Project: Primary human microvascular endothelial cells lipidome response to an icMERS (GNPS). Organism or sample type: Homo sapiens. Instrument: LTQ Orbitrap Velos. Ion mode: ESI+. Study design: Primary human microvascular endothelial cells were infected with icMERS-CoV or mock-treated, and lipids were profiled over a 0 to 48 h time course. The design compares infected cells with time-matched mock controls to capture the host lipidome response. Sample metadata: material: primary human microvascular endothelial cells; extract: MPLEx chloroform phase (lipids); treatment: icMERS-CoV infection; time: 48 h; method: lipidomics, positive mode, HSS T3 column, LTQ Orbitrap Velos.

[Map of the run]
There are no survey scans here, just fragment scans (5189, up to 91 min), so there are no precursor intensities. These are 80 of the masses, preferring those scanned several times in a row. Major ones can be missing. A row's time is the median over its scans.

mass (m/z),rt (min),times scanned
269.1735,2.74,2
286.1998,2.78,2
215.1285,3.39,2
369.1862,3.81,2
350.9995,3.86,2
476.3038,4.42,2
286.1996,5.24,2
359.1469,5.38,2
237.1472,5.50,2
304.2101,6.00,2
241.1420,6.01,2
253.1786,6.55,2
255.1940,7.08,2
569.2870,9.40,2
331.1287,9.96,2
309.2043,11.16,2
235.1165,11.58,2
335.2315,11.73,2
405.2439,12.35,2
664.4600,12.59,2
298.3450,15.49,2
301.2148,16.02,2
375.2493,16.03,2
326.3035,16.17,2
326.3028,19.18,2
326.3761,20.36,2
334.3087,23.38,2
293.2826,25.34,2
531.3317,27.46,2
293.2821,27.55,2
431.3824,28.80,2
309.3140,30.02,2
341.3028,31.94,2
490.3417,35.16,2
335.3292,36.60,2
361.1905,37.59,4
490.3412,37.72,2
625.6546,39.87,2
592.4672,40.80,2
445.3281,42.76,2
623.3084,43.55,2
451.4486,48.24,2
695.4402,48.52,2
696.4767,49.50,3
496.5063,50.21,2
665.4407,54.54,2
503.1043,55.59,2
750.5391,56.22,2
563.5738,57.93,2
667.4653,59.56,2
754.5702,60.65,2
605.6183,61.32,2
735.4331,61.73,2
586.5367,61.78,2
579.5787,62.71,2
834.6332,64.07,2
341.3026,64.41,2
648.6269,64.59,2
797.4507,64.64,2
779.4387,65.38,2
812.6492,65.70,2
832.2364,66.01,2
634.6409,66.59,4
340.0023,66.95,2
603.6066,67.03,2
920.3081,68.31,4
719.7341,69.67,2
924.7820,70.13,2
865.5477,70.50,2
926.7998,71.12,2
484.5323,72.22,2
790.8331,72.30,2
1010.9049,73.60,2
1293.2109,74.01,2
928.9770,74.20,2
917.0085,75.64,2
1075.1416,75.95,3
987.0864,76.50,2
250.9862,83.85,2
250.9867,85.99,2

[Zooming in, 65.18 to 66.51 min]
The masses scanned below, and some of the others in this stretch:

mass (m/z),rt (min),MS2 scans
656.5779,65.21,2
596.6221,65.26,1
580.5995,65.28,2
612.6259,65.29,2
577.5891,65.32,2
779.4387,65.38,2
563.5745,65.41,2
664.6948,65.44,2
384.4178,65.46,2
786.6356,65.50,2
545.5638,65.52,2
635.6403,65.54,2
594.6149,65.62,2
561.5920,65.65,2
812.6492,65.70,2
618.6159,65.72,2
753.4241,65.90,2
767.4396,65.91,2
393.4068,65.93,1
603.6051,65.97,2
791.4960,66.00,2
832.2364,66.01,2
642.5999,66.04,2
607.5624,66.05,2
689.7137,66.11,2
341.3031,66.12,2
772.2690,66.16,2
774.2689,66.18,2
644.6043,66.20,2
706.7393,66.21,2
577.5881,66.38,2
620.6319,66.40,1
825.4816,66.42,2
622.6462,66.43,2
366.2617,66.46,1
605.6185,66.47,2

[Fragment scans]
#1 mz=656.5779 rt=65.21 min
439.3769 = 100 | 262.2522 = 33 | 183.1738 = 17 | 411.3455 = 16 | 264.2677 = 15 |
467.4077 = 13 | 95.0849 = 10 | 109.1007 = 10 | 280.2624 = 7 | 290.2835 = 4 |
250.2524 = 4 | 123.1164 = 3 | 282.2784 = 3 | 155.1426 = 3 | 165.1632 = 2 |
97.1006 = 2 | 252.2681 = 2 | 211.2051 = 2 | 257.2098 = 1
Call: Composition C39H78NO6+; not identified further. Estimated probability 1.00. Class: Glycerolipids.

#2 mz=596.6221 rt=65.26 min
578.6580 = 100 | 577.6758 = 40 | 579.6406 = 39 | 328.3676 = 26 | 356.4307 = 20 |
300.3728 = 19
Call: Likely inorganic or metal-containing ion. Estimated probability 0.65.

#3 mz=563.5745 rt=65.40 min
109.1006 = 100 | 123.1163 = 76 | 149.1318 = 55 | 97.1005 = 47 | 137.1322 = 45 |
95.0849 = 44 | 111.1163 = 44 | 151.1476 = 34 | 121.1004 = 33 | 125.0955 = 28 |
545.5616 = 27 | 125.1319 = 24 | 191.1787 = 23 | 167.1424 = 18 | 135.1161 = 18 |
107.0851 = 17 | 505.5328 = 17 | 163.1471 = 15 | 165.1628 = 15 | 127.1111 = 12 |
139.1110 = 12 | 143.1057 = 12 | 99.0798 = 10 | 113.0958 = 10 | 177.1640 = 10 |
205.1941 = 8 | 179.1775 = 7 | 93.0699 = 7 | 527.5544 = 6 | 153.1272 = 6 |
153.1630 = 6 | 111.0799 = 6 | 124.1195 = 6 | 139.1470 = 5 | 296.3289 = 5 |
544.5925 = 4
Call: Ion C38H75O2+, likely [M+H]+ of C38H74O2; structure open. Estimated probability 0.94.

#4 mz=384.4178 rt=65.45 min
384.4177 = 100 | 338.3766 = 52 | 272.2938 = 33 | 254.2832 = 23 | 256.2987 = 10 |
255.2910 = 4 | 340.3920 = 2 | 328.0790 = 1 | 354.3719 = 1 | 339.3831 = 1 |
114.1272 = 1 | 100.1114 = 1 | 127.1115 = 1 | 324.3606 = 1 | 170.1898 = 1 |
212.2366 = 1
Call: Composition C25H54NO+; not identified further. Estimated probability 0.96.

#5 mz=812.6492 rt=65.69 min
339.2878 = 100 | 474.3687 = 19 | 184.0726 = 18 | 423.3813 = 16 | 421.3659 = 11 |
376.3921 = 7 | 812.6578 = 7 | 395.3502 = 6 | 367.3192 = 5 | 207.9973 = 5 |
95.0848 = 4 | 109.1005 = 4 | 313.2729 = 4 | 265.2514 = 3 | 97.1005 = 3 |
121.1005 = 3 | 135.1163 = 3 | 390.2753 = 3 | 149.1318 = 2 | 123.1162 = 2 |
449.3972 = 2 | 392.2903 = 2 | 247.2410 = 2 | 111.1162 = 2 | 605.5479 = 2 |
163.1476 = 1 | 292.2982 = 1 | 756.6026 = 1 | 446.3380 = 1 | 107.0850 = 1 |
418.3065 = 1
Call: Ion C47H91NO7P+, likely [M+H]+ of C47H90NO7P; structure open. Estimated probability 0.99.

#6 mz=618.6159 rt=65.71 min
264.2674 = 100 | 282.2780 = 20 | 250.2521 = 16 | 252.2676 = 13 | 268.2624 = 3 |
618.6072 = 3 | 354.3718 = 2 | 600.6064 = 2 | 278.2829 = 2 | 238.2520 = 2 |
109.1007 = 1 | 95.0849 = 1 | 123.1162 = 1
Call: Fragments are those of a ceramide. Mass fits Cer 18:1;O2/23:0, C41H81NO3, as [M+H-H2O]+.

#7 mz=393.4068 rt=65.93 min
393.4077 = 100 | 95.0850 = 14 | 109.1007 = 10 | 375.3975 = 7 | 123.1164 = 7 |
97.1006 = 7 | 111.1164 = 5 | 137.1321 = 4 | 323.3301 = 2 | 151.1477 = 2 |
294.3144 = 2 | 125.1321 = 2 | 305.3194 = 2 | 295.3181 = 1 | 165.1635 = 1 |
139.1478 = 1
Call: Ion C27H53O+, likely [M+H]+ of C27H52O; structure open. Estimated probability 0.86.
Structure candidates for C27H52O [M+H]+, most likely first: heptacos-18-en-2-one, CCCCCCCCC=CCCCCCCCCCCCCCCCC(C)=O 0.09; CCCCCCCCC=CCCCCCCCCCCCC(=O)CCCCC (in silico) 0.04; heptacos-18-en-10-one, CCCCCCCCC=CCCCCCCCC(=O)CCCCCCCCC 0.03; CCCCCCCCC=CCCCCCCCCCCCCCC(=O)CCC (in silico) 0.03; something else 0.81

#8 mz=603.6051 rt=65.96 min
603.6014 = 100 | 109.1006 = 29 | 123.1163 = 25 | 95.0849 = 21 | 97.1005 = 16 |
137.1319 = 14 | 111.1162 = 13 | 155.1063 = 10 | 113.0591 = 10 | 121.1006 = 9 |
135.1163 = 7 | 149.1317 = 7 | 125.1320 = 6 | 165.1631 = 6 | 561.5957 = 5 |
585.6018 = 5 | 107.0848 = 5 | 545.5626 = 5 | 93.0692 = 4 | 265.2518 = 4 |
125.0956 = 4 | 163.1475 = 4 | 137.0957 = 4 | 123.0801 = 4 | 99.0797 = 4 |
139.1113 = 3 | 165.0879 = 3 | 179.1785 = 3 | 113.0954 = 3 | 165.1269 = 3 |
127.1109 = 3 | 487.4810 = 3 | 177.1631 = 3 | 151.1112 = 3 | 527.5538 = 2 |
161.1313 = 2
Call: Losses from the precursor: C2H2O to 561.5957. By mass alone: 137.1319 C10H17+, 123.1163 C9H15+, 109.1006 C8H13+, 97.1005 C7H13+, 95.0849 C7H11+. Formula candidates: C41H79O2+, score 0.85.

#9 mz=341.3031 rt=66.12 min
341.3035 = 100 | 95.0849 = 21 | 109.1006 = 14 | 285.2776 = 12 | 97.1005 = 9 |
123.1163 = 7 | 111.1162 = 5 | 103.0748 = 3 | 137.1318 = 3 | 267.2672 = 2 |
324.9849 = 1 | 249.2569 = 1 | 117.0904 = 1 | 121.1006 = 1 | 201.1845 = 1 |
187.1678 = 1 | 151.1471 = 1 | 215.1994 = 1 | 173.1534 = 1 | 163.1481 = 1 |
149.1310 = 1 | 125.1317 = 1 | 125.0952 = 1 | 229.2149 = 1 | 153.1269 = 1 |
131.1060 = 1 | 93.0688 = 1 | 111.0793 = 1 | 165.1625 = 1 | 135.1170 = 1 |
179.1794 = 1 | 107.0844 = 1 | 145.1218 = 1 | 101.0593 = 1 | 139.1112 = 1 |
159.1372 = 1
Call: Composition C21H41O3+; not identified further. Estimated probability 1.00.

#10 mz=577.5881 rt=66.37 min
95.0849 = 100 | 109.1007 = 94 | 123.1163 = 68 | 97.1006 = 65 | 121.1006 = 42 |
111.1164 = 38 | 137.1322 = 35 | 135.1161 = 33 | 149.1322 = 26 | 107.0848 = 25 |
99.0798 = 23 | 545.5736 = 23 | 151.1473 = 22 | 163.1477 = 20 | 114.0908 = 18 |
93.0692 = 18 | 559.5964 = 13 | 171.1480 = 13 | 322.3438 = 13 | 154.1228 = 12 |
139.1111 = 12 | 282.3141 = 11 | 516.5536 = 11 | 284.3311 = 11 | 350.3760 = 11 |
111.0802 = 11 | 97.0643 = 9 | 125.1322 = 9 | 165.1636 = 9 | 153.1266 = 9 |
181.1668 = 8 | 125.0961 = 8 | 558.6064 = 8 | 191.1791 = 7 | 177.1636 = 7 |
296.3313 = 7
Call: Ion C39H77O2+, likely [M+H]+ of C39H76O2; structure open. Estimated probability 0.76.

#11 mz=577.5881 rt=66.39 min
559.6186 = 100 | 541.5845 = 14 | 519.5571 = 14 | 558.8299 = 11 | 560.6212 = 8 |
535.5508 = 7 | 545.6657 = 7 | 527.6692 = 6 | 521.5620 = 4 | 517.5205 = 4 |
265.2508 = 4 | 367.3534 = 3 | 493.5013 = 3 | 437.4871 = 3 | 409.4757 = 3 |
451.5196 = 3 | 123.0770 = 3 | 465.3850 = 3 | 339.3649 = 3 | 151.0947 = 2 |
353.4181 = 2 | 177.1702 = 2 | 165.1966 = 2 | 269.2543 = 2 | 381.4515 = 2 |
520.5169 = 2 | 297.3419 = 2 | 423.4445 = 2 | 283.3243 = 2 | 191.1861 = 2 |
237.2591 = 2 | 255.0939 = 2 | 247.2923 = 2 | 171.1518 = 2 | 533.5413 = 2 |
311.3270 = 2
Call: Tentative composition C39H77O2+. A better scan would help confirm this.

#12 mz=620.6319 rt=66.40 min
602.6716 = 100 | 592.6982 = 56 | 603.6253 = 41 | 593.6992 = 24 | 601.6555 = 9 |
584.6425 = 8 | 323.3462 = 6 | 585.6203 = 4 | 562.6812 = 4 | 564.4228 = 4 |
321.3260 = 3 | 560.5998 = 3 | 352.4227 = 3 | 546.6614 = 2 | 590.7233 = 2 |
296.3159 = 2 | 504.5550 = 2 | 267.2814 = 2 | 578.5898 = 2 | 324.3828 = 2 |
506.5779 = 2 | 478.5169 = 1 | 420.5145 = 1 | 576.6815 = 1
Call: Likely inorganic or metal-containing ion. Estimated probability 0.65.

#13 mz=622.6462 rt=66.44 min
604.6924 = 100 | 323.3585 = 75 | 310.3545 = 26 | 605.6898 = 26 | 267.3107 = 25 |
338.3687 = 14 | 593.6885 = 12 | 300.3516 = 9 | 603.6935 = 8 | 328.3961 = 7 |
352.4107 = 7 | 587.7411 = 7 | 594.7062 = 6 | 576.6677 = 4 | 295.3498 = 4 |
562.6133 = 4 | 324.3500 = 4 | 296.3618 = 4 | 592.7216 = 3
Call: Tentative composition C41H84NO2+. A better scan would help confirm this.

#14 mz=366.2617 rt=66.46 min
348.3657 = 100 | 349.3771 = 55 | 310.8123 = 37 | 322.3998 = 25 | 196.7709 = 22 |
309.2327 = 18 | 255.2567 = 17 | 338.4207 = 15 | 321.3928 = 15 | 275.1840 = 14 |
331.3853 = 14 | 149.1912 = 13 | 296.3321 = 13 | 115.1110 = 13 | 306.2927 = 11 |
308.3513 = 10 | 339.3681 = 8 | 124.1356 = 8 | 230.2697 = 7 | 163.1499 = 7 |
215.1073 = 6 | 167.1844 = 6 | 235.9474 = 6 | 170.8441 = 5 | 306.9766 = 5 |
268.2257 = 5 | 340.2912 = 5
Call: Tentative composition C21H36NO4+.

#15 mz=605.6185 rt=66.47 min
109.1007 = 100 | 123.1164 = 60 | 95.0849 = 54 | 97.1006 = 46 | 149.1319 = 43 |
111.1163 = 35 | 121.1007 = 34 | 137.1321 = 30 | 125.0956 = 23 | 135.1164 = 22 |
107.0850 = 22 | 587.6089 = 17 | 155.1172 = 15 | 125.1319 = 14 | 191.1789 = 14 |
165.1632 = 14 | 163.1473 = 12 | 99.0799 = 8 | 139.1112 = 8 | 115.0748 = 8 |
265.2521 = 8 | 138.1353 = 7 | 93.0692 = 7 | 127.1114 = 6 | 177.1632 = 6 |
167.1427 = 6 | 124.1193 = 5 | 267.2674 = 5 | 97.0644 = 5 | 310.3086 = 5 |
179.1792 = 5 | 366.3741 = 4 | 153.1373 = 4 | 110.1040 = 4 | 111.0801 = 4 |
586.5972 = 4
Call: Ion C41H81O2+, likely [M+H]+ of C41H80O2; structure open. Estimated probability 0.76.

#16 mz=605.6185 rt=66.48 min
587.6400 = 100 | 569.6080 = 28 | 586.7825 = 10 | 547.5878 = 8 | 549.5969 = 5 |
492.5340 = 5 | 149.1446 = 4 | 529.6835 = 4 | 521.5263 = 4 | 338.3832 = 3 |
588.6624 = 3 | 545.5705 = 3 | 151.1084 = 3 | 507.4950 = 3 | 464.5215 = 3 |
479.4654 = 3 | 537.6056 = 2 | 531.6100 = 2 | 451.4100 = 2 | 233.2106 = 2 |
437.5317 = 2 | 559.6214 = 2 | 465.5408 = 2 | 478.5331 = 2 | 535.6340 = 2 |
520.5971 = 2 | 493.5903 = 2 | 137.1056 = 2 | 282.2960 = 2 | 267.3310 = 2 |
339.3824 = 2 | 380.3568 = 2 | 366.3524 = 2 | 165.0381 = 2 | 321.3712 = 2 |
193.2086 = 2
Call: Likely inorganic or metal-containing ion. Estimated probability 0.65.

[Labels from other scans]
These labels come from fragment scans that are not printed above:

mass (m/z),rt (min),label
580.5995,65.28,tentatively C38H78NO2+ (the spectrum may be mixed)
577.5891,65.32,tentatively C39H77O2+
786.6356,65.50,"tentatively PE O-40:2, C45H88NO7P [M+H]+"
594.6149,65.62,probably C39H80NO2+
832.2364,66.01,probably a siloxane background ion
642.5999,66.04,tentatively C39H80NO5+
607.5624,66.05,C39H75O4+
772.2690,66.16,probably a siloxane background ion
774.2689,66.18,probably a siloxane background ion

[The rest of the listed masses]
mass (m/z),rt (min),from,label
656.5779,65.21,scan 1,C39H78NO6+
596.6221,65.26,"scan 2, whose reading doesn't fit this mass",unlabelled
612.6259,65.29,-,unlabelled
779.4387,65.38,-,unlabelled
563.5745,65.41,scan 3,probably C38H74O2 [M+H]+
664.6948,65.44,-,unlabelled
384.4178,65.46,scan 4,C25H54NO+
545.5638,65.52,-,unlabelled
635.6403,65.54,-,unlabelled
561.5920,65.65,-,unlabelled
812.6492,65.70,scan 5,probably C47H90NO7P [M+H]+
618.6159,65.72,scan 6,"Cer 18:1;O2/23:0, C41H81NO3 [M+H-H2O]+"
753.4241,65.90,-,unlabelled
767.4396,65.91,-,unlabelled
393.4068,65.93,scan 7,probably C27H52O [M+H]+
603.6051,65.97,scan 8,unlabelled
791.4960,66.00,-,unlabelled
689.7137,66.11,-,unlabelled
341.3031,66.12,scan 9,C21H41O3+
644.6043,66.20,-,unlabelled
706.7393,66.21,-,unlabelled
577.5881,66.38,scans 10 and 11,probably C39H76O2 [M+H]+
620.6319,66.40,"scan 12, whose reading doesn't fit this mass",unlabelled
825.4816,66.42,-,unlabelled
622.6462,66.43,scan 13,tentatively C41H84NO2+
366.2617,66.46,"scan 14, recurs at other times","tentatively C21H36NO4+ (perhaps background, or a peak's tail)"
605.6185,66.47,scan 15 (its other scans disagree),probably C41H80O2 [M+H]+